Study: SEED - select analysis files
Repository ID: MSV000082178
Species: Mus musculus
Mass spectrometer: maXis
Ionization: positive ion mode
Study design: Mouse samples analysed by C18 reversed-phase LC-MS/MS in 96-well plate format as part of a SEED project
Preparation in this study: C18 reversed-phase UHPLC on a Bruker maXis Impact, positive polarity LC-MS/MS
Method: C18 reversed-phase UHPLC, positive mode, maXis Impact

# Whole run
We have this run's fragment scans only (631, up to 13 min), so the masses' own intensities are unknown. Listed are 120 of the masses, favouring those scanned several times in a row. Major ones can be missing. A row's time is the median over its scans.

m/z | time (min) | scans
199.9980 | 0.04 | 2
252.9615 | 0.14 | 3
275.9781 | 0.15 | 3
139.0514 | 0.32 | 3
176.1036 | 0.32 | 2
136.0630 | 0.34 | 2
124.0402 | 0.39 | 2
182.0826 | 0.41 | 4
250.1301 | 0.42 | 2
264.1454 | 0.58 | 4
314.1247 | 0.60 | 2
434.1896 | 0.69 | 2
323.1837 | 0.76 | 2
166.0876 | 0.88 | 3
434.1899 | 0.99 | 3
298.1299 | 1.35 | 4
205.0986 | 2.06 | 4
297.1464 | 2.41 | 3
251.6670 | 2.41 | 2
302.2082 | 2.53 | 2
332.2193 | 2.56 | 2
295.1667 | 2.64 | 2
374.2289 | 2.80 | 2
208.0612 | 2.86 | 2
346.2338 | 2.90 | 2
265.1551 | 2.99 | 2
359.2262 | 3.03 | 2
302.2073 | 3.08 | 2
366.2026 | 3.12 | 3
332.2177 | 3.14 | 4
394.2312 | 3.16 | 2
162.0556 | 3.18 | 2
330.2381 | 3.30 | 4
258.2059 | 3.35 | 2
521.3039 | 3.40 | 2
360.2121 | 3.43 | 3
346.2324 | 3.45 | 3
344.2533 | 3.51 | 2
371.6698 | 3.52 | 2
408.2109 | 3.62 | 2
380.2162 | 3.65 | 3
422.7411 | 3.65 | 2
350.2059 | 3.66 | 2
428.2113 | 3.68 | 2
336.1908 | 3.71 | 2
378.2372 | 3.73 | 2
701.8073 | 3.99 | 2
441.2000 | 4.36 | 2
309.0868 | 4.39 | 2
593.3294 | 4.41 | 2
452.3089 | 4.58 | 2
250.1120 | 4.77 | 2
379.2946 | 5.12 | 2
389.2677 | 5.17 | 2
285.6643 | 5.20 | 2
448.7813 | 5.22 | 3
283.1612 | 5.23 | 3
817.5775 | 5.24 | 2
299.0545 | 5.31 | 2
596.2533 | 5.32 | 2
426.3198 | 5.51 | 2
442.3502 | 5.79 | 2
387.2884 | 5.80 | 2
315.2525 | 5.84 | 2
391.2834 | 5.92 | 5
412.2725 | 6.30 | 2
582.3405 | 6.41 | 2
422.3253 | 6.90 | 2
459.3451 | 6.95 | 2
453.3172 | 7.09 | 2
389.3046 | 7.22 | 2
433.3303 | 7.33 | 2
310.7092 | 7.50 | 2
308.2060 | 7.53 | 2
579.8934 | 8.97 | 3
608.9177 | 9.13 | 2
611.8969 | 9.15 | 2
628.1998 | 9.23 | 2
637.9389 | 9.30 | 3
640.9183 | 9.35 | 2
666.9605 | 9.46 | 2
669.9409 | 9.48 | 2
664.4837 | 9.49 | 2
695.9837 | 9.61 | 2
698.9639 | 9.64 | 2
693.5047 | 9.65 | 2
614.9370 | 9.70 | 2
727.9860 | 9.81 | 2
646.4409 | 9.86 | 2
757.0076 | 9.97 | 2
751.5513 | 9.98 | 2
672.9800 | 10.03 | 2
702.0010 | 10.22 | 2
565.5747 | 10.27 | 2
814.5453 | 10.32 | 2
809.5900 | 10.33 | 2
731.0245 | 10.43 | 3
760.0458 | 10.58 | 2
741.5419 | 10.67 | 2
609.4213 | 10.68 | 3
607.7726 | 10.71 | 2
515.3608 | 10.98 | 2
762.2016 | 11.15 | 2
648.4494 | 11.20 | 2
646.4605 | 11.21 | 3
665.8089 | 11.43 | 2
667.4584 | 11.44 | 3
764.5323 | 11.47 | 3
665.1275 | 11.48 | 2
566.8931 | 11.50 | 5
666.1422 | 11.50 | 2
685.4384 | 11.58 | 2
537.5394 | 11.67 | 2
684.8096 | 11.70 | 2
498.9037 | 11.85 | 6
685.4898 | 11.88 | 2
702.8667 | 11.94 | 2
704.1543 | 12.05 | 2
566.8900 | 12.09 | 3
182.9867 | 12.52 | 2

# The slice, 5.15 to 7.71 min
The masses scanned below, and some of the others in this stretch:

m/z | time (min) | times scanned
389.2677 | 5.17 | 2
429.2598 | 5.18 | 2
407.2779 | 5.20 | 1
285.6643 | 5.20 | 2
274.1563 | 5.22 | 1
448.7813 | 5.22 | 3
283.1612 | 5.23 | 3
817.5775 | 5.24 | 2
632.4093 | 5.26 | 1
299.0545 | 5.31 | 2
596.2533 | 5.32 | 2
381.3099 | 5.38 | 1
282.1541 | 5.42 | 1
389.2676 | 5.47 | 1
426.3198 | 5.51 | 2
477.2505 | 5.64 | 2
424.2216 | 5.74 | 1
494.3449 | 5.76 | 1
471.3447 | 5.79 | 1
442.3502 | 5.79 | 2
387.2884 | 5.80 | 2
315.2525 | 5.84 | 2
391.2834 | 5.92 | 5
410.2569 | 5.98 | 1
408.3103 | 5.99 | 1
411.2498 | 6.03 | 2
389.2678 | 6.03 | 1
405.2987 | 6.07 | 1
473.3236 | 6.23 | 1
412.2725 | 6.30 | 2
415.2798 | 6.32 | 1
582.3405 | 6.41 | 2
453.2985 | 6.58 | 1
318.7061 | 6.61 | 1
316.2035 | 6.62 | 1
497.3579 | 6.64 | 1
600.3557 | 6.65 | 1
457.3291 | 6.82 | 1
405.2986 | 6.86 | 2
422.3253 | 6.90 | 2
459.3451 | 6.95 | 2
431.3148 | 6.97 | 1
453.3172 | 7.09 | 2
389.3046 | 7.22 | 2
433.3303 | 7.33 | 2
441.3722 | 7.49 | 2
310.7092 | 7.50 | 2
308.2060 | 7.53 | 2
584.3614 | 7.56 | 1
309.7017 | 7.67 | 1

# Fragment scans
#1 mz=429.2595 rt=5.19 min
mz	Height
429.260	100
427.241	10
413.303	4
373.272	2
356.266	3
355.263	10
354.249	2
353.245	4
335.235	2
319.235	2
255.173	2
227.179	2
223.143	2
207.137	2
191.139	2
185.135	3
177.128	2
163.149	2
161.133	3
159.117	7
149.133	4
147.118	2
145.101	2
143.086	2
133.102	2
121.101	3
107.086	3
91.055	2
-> Ion formula probably C24H38NaO5+. Estimated probability 0.56.
Annotated peaks:
- m/z 429.260 C24H38NaO5+ (precursor)
- m/z 191.139 C11H20NaO+
- m/z 177.128 C12H17O+
- m/z 163.149 C12H19+
- m/z 161.133 C12H17+
- m/z 159.117 C12H15+
- m/z 149.133 C11H17+
- m/z 147.118 C11H15+
- m/z 145.101 C11H13+
- m/z 143.086 C11H11+
- m/z 133.102 C10H13+
- m/z 121.101 C9H13+
- m/z 107.086 C8H11+
- m/z 91.055 C7H7+

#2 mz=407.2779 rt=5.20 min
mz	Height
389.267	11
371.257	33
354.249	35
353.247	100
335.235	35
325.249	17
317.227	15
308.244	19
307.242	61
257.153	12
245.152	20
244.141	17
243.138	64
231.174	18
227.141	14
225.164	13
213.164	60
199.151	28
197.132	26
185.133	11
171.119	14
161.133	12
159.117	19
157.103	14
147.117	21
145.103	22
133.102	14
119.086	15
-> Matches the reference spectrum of 3-alpha-7-beta-12-keto. Formula C24H38O5, ion [M+H]+, structure CC(CCC(=O)O)C1CCC2C3C(O)CC4CC(O)CCC4(C)C3CC(=O)C12C.
Annotated peaks:
- m/z 389.267 C24H37O4+
- m/z 371.257 C24H35O3+
- m/z 353.247 C24H33O2+
- m/z 335.235 C24H31O+
- m/z 317.227 C24H29+
- m/z 307.242 C23H31+
- m/z 245.152 C16H21O2+
- m/z 231.174 C16H23O+
- m/z 213.164 C16H21+
- m/z 199.151 C15H19+
- m/z 197.132 C15H17+
- m/z 185.133 C14H17+
- m/z 161.133 C12H17+
- m/z 159.117 C12H15+
- m/z 157.103 C12H13+
- m/z 147.117 C11H15+
- m/z 145.103 C11H13+
- m/z 133.102 C10H13+
- m/z 119.086 C9H11+

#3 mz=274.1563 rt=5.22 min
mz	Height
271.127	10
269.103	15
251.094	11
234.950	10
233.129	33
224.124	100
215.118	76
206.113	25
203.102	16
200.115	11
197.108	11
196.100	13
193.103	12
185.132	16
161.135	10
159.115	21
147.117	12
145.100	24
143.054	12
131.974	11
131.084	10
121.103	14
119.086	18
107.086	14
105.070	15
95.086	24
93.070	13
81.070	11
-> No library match. Formula: undetermined. Small ions: 147.117 C11H15+, 121.103 C9H13+, 119.086 C9H11+, 107.086 C8H11+.

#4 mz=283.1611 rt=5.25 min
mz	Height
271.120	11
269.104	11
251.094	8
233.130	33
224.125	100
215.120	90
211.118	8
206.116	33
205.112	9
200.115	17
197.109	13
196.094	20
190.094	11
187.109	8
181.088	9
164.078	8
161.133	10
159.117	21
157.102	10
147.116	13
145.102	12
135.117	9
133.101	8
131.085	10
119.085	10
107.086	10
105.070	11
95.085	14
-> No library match. Formula: undetermined.

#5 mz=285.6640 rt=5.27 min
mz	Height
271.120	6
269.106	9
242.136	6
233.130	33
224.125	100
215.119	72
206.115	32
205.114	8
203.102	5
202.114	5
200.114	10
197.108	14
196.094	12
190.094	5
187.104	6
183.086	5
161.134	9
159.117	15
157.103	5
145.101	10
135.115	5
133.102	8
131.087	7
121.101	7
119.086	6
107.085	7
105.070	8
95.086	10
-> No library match. Formula: undetermined.

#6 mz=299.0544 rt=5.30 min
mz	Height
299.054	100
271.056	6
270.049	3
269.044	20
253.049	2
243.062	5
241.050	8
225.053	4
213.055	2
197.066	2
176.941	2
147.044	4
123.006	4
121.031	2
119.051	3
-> [M+H]+ of C16H10O6; best candidate, uncertain: Irilone, O=c1c(-c2ccc(O)cc2)coc2cc3c(c(O)c12)OCO3. Estimated probability 0.65.
Structure candidates for C16H10O6 [M+H]+, most likely first:
- Irilone, O=c1c(-c2ccc(O)cc2)coc2cc3c(c(O)c12)OCO3 (0.65)
- 8,9-dihydroxy-7-phenyl-[1,3]dioxolo[4,5-g]chromen-6-one, O=c1oc2cc3c(c(O)c2c(O)c1-c1ccccc1)OCO3 (0.03)
- other (0.32)
Annotated peaks:
- m/z 299.054 C16H11O6+ (precursor)
- m/z 269.044 C15H9O5+
- m/z 253.049 C15H9O4+
- m/z 241.050 C14H9O4+
- m/z 213.055 C13H9O3+
- m/z 147.044 C9H7O2+
- m/z 119.051 C8H7O+

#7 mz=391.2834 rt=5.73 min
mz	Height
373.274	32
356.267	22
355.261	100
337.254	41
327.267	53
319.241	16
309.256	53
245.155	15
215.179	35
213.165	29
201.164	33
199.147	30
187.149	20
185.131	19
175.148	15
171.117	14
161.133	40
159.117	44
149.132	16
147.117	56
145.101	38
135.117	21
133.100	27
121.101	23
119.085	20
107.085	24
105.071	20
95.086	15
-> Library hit: 12-Ketolithocholic acid; C24H38O4; [M+H]+; CC(CCC(=O)O)C1CCC2C3CCC4CC(O)CCC4(C)C3CC(=O)C12C.
Annotated peaks:
- m/z 373.274 C24H37O3+
- m/z 355.261 C24H35O2+
- m/z 337.254 C24H33O+
- m/z 327.267 C23H35O+
- m/z 319.241 C24H31+
- m/z 309.256 C23H33+
- m/z 245.155 C16H21O2+
- m/z 215.179 C16H23+
- m/z 213.165 C16H21+
- m/z 201.164 C15H21+
- m/z 199.147 C15H19+
- m/z 187.149 C14H19+
- m/z 185.131 C14H17+
- m/z 175.148 C13H19+
- m/z 171.117 C13H15+
- m/z 161.133 C12H17+
- m/z 159.117 C12H15+
- m/z 149.132 C11H17+
- m/z 147.117 C11H15+
- m/z 145.101 C11H13+
- m/z 135.117 C10H15+
- m/z 133.100 C10H13+
- m/z 121.101 C9H13+
- m/z 119.085 C9H11+
- m/z 107.085 C8H11+
- m/z 105.071 C8H9+
- m/z 95.086 C7H11+

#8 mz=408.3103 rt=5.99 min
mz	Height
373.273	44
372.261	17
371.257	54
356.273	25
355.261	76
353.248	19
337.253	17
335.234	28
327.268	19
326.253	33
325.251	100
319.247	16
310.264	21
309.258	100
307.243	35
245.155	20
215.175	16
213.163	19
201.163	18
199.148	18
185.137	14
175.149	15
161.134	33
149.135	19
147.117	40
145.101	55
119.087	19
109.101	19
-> This mass peaks at the same time as that of scan 7, and the two masses fit one molecule, C24H38O4, as [M+H]+ there and [M+NH4]+ here. [M+NH4]+ of C24H38O4; probably 12-Ketolithocholic acid, CC(CCC(=O)O)C1CCC2C3CCC4CC(O)CCC4(C)C3CC(=O)C12C or a near isomer. Estimated probability 0.86.
Structure candidates for C24H38O4 [M+NH4]+, most likely first:
- 12-Ketolithocholic acid, CC(CCC(=O)O)C1CCC2C3CCC4CC(O)CCC4(C)C3CC(=O)C12C (0.39)
- 7alpha-hydroxy-3-oxo-5beta-cholan-24-oate, CC(CCC(=O)O)C1CCC2C3C(O)CC4CC(=O)CCC4(C)C3CCC12C (0.08)
- 7beta-Hydroxy-12-oxo-5beta-cholan-24-oic Acid, CC(CCC(=O)O)C1CCC2C3C(O)CC4CCCCC4(C)C3CC(=O)C12C (0.05)
- CC(CCC(=O)O)C1CCC2C3CC(=O)C4CC(O)CCC4(C)C3CCC12C (0.03)
- other (0.45)
Annotated peaks:
- m/z 373.273 C24H37O3+
- m/z 355.261 C24H35O2+
- m/z 337.253 C24H33O+
- m/z 327.268 C23H35O+
- m/z 325.251 C23H33O+
- m/z 309.258 C23H33+
- m/z 307.243 C23H31+
- m/z 213.163 C16H21+
- m/z 201.163 C15H21+
- m/z 199.148 C15H19+
- m/z 175.149 C13H19+
- m/z 161.134 C12H17+
- m/z 147.117 C11H15+
- m/z 145.101 C11H13+
- m/z 119.087 C9H11+
- m/z 109.101 C8H13+

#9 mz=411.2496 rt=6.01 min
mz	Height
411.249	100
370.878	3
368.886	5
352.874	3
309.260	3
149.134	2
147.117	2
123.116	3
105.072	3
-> Ion formula C24H36NaO4+; adduct and structure open. A better scan would help confirm this. Estimated probability 0.93.
Structure candidates for C24H36O4 [M+Na]+, most likely first:
- 3,12-Diketocholanic acid, CC(CCC(=O)O)C1CCC2C3CCC4CC(=O)CCC4(C)C3CC(=O)C12C (0.22)
- other (0.78)
Annotated peaks:
- m/z 411.249 C24H36NaO4+ (precursor)
- m/z 309.260 C23H33+
- m/z 149.134 C11H17+
- m/z 147.117 C11H15+
- m/z 123.116 C9H15+
- m/z 105.072 C8H9+

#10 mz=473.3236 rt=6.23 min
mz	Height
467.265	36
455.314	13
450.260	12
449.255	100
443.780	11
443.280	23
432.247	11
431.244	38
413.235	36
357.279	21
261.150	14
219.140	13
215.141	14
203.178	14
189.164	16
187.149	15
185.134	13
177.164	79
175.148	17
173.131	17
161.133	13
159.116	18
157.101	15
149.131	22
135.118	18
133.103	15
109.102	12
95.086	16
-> Ion formula probably C29H45O5+. Estimated probability 0.70.
Structure candidates for C29H44O5 [M+H]+, most likely first:
- CC(=O)C1CCC2(C)C(CC=C3C4CC(C)(C)CCC4(C(=O)O)CCC32C)C1(C)CCC(=O)O (0.08)
- Simplifusidic acid D, CC(=CCCC1=C2C(CC3(C)C2CC(O)C2C4(C)CCC(O)C(C)C4CCC23C)OC1=O)CO (0.03)
- other (0.89)
Annotated peaks:
- m/z 455.314 C29H43O4+
- m/z 443.280 C27H39O5+
- m/z 357.279 C24H37O2+
- m/z 261.150 C16H21O3+
- m/z 219.140 C14H19O2+
- m/z 189.164 C14H21+
- m/z 187.149 C14H19+
- m/z 185.134 C14H17+
- m/z 177.164 C13H21+
- m/z 175.148 C13H19+
- m/z 161.133 C12H17+
- m/z 159.116 C12H15+
- m/z 157.101 C12H13+
- m/z 149.131 C11H17+
- m/z 135.118 C10H15+
- m/z 133.103 C10H13+
- m/z 109.102 C8H13+
- m/z 95.086 C7H11+

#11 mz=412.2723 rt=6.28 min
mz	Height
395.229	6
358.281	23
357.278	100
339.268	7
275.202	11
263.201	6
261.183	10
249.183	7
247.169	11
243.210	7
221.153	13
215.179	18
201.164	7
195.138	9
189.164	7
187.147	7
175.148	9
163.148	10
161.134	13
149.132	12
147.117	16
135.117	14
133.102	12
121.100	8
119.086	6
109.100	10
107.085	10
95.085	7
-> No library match. Formula: undetermined. Small ions: 147.117 C11H15+, 133.102 C10H13+, 119.086 C9H11+.

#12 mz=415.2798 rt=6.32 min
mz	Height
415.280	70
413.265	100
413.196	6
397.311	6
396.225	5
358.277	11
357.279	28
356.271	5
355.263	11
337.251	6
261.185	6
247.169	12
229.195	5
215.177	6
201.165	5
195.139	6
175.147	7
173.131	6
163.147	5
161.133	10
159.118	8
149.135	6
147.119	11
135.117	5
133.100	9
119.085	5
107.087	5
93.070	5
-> Ion formula C24H40NaO4+; adduct and structure open.

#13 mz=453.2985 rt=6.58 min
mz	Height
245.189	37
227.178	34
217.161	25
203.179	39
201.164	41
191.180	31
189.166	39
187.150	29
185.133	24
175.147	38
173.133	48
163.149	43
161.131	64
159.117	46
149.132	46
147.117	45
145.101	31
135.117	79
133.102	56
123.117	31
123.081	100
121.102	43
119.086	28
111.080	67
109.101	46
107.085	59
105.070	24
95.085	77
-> Ion formula probably C29H41O4+. Estimated probability 0.69.
Annotated peaks:
- m/z 245.189 C17H25O+
- m/z 217.161 C15H21O+
- m/z 203.179 C15H23+
- m/z 201.164 C15H21+
- m/z 191.180 C14H23+
- m/z 189.166 C14H21+
- m/z 187.150 C14H19+
- m/z 185.133 C14H17+
- m/z 175.147 C13H19+
- m/z 173.133 C13H17+
- m/z 163.149 C12H19+
- m/z 161.131 C12H17+
- m/z 159.117 C12H15+
- m/z 149.132 C11H17+
- m/z 147.117 C11H15+
- m/z 145.101 C11H13+
- m/z 135.117 C10H15+
- m/z 133.102 C10H13+
- m/z 123.117 C9H15+
- m/z 123.081 C8H11O+
- m/z 121.102 C9H13+
- m/z 119.086 C9H11+
- m/z 111.080 C7H11O+
- m/z 109.101 C8H13+
- m/z 107.085 C8H11+
- m/z 105.070 C8H9+
- m/z 95.085 C7H11+

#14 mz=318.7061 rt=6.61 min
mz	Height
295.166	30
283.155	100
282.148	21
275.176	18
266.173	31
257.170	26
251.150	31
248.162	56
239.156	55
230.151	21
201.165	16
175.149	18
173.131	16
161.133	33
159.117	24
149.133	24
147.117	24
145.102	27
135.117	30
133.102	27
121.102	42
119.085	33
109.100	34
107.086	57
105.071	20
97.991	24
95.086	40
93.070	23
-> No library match. Formula: undetermined. Small ions: 107.086 C8H11+, 105.071 C8H9+, 95.086 C7H11+.

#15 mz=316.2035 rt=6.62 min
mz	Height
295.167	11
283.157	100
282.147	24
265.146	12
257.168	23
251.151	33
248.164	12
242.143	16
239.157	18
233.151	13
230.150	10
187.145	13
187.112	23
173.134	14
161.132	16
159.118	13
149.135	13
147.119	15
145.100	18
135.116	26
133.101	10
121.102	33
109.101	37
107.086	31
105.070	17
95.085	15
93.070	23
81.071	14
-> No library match. Formula: undetermined. Small ions: 159.118 C12H15+, 121.102 C9H13+, 107.086 C8H11+, 81.071 C6H9+.

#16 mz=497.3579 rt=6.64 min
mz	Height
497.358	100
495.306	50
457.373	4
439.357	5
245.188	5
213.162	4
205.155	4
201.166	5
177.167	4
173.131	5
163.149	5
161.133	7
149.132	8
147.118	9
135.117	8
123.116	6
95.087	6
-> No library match. Formula: undetermined. Small ions: 163.149 C12H19+, 161.133 C12H17+, 147.118 C11H15+, 95.087 C7H11+.

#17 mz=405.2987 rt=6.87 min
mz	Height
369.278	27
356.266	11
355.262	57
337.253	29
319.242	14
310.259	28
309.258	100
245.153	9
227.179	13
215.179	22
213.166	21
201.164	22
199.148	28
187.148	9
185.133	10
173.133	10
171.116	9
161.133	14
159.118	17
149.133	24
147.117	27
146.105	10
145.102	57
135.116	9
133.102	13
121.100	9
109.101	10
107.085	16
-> [M+H]+ of methyl (3alpha)-3-hydroxy-12-oxocholan-24-oate (C25H40O4); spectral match. COC(=O)CCC(C)C1CCC2C3CCC4CC(O)CCC4(C)C3CC(=O)C12C.
Annotated peaks:
- m/z 369.278 C25H37O2+
- m/z 355.262 C24H35O2+
- m/z 337.253 C24H33O+
- m/z 319.242 C24H31+
- m/z 309.258 C23H33+
- m/z 245.153 C16H21O2+
- m/z 227.179 C17H23+
- m/z 215.179 C16H23+
- m/z 213.166 C16H21+
- m/z 201.164 C15H21+
- m/z 199.148 C15H19+
- m/z 187.148 C14H19+
- m/z 185.133 C14H17+
- m/z 173.133 C13H17+
- m/z 171.116 C13H15+
- m/z 161.133 C12H17+
- m/z 159.118 C12H15+
- m/z 149.133 C11H17+
- m/z 147.117 C11H15+
- m/z 145.102 C11H13+
- m/z 135.116 C10H15+
- m/z 133.102 C10H13+
- m/z 121.100 C9H13+
- m/z 109.101 C8H13+
- m/z 107.085 C8H11+

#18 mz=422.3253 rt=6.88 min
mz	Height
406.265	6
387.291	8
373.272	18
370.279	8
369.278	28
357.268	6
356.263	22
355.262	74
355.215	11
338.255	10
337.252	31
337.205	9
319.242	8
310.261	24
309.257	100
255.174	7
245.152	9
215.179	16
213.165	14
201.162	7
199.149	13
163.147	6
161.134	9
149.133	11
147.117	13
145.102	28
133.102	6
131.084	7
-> Comes out with scan 17, and the two masses fit one molecule, C25H40O4, as [M+H]+ there and [M+NH4]+ here. [M+NH4]+ of C25H40O4; probably methyl (3alpha)-3-hydroxy-12-oxocholan-24-oate, COC(=O)CCC(C)C1CCC2C3CCC4CC(O)CCC4(C)C3CC(=O)C12C or a near isomer. Estimated probability 0.89.
Structure candidates for C25H40O4 [M+NH4]+, most likely first:
- methyl (3alpha)-3-hydroxy-12-oxocholan-24-oate, COC(=O)CCC(C)C1CCC2C3CCC4CC(O)CCC4(C)C3CC(=O)C12C (0.35)
- COC1CCC2(C)C(CCC3C2CC(=O)C2(C)C(C(C)CCC(=O)O)CCC32)C1 (0.09)
- COC(=O)CCC(C)C1CCC2C3CCC4CCCCC4(C)C3C(O)C(=O)C12C (0.03)
- other (0.53)
Annotated peaks:
- m/z 387.291 C25H39O3+
- m/z 373.272 C24H37O3+
- m/z 369.278 C25H37O2+
- m/z 355.262 C24H35O2+
- m/z 337.252 C24H33O+
- m/z 319.242 C24H31+
- m/z 309.257 C23H33+
- m/z 215.179 C16H23+
- m/z 213.165 C16H21+
- m/z 201.162 C15H21+
- m/z 199.149 C15H19+
- m/z 161.134 C12H17+
- m/z 149.133 C11H17+
- m/z 147.117 C11H15+
- m/z 145.102 C11H13+
- m/z 133.102 C10H13+

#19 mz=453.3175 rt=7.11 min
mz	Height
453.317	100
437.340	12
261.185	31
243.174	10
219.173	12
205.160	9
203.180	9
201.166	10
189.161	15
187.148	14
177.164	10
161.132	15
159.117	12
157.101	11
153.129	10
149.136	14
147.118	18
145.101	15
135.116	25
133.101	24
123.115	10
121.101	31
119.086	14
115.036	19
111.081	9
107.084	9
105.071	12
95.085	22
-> Ion formula probably C24H46NaO6+. A better scan would help confirm this. Estimated probability 0.69.
Annotated peaks:
- m/z 453.317 C24H46NaO6+ (precursor)
- m/z 261.185 C15H26NaO2+
- m/z 205.160 C14H21O+
- m/z 201.166 C15H21+
- m/z 187.148 C14H19+
- m/z 177.164 C13H21+
- m/z 161.132 C12H17+
- m/z 159.117 C12H15+
- m/z 157.101 C12H13+
- m/z 153.129 C10H17O+
- m/z 147.118 C11H15+
- m/z 145.101 C11H13+
- m/z 135.116 C10H15+
- m/z 133.101 C10H13+
- m/z 121.101 C9H13+
- m/z 119.086 C9H11+
- m/z 115.036 C3H8NaO3+
- m/z 111.081 C7H11O+
- m/z 105.071 C8H9+
- m/z 95.085 C7H11+

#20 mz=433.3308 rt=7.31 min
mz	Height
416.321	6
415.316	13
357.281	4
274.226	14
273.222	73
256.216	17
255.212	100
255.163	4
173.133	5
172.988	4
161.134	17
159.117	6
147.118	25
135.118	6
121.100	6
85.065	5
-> Tentatively Barbourgenin, CC1C2C(CC3C4CCC5CC(O)CCC5(C)C4CCC32C)OC12CCC(CO)CO2 or a related isomer (C27H44O4, [M+H]+). Estimated probability 0.50.
Annotated peaks:
- m/z 273.222 C19H29O+
- m/z 255.212 C19H27+
- m/z 173.133 C13H17+
- m/z 161.134 C12H17+
- m/z 159.117 C12H15+
- m/z 147.118 C11H15+
- m/z 135.118 C10H15+
- m/z 85.065 C5H9O+

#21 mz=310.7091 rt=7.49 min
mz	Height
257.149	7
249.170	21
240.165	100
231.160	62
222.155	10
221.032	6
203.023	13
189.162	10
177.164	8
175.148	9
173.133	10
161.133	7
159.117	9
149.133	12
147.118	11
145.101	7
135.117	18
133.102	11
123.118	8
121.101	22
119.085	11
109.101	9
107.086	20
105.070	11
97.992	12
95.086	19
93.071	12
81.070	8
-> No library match. Formula: undetermined. Small ions: 95.086 C7H11+, 93.071 C7H9+, 81.070 C6H9+.

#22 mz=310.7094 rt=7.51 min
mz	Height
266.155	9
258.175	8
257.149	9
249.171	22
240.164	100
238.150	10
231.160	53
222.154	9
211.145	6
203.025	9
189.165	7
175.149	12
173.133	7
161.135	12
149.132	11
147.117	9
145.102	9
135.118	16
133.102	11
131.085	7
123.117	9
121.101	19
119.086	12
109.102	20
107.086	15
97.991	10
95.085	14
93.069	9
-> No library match. Formula: undetermined. Small ions: 109.102 C8H13+, 107.086 C8H11+.

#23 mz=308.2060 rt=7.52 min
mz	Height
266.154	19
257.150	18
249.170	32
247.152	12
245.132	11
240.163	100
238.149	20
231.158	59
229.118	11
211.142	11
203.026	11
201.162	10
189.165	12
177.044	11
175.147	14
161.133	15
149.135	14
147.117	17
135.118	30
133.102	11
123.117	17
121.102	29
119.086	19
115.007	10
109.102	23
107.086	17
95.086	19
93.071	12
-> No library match. Formula: undetermined. Small ions: 161.133 C12H17+, 147.117 C11H15+, 135.118 C10H15+, 133.102 C10H13+, 121.102 C9H13+, 109.102 C8H13+, 95.086 C7H11+, 93.071 C7H9+.

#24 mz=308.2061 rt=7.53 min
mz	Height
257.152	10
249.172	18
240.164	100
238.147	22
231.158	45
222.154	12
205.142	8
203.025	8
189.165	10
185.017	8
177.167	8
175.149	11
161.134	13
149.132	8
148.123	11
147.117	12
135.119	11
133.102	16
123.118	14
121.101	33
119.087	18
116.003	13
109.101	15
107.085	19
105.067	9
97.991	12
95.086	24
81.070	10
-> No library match. Formula: undetermined. Small ions: 133.102 C10H13+, 123.118 C9H15+, 95.086 C7H11+.

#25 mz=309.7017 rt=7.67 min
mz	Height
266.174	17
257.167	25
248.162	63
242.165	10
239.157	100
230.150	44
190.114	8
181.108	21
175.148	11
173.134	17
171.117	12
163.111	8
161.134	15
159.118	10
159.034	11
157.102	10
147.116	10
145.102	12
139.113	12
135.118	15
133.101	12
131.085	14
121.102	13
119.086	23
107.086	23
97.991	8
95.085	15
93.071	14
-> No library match. Formula: undetermined. Small ions: 93.071 C7H9+.

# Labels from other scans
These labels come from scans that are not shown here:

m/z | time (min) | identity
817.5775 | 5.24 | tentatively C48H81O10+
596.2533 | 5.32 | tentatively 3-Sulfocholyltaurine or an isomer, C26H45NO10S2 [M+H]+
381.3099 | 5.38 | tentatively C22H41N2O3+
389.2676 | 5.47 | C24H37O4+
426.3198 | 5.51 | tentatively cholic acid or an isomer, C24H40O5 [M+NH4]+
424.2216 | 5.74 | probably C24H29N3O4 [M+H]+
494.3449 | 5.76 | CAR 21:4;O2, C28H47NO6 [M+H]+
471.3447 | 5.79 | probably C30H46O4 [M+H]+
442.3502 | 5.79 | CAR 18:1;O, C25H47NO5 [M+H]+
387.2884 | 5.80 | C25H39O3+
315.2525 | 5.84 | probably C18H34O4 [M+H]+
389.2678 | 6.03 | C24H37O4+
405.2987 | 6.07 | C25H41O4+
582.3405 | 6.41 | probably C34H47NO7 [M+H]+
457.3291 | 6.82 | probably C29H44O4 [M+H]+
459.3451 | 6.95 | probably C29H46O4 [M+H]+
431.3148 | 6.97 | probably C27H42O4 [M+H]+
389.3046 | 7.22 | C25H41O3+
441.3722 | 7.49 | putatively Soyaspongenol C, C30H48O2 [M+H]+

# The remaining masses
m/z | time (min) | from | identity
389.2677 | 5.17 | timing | probably [M+H-H2O]+ of the molecule that gives 407.2779 (putatively 3-alpha-7-beta-12-keto)
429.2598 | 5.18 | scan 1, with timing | probably [M+Na]+ of the molecule that gives 407.2779 (putatively 3-alpha-7-beta-12-keto)
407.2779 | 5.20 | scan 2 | putatively 3-alpha-7-beta-12-keto, C24H38O5 [M+H]+
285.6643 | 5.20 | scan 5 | not assigned
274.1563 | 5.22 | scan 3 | not assigned
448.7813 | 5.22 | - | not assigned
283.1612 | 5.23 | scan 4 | not assigned
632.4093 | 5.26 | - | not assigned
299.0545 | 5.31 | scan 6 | tentatively Irilone, C16H10O6 [M+H]+
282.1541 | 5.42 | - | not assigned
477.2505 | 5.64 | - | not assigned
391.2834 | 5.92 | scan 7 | putatively 12-Ketolithocholic acid, C24H38O4 [M+H]+
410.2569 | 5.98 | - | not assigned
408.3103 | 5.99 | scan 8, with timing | probably [M+NH4]+ of the molecule that gives 391.2834 (putatively 12-Ketolithocholic acid)
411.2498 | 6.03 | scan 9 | probably C24H36NaO4+
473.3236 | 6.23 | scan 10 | tentatively C29H45O5+
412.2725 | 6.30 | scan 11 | not assigned
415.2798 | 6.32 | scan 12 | probably C24H40NaO4+
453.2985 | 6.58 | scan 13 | tentatively C29H41O4+
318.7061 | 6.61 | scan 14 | not assigned
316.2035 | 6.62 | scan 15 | not assigned
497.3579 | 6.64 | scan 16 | not assigned
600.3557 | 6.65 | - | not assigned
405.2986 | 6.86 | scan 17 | putatively methyl (3alpha)-3-hydroxy-12-oxocholan-24-oate, C25H40O4 [M+H]+
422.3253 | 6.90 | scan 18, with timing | probably [M+NH4]+ of the molecule that gives 405.2986 (C25H40O4)
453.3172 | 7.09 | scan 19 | tentatively C24H46NaO6+
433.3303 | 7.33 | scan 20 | tentatively Barbourgenin or an isomer, C27H44O4 [M+H]+
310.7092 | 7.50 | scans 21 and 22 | not assigned
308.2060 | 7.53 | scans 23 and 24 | not assigned
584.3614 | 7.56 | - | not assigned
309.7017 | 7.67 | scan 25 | not assigned

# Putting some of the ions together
- At 5.20 min, 3 masses probably come from one molecule, putatively 3-alpha-7-beta-12-keto (C24H38O5): 407.2779 [M+H]+, 429.2598 [M+Na]+ and 389.2677 [M+H-H2O]+.
- At 5.92 min, 2 masses probably come from one molecule, putatively 12-Ketolithocholic acid (C24H38O4): 391.2834 [M+H]+ and 408.3103 [M+NH4]+.
- At 6.86 min, 2 masses probably come from one molecule, putatively methyl (3alpha)-3-hydroxy-12-oxocholan-24-oate (C25H40O4): 405.2986 [M+H]+ and 422.3253 [M+NH4]+.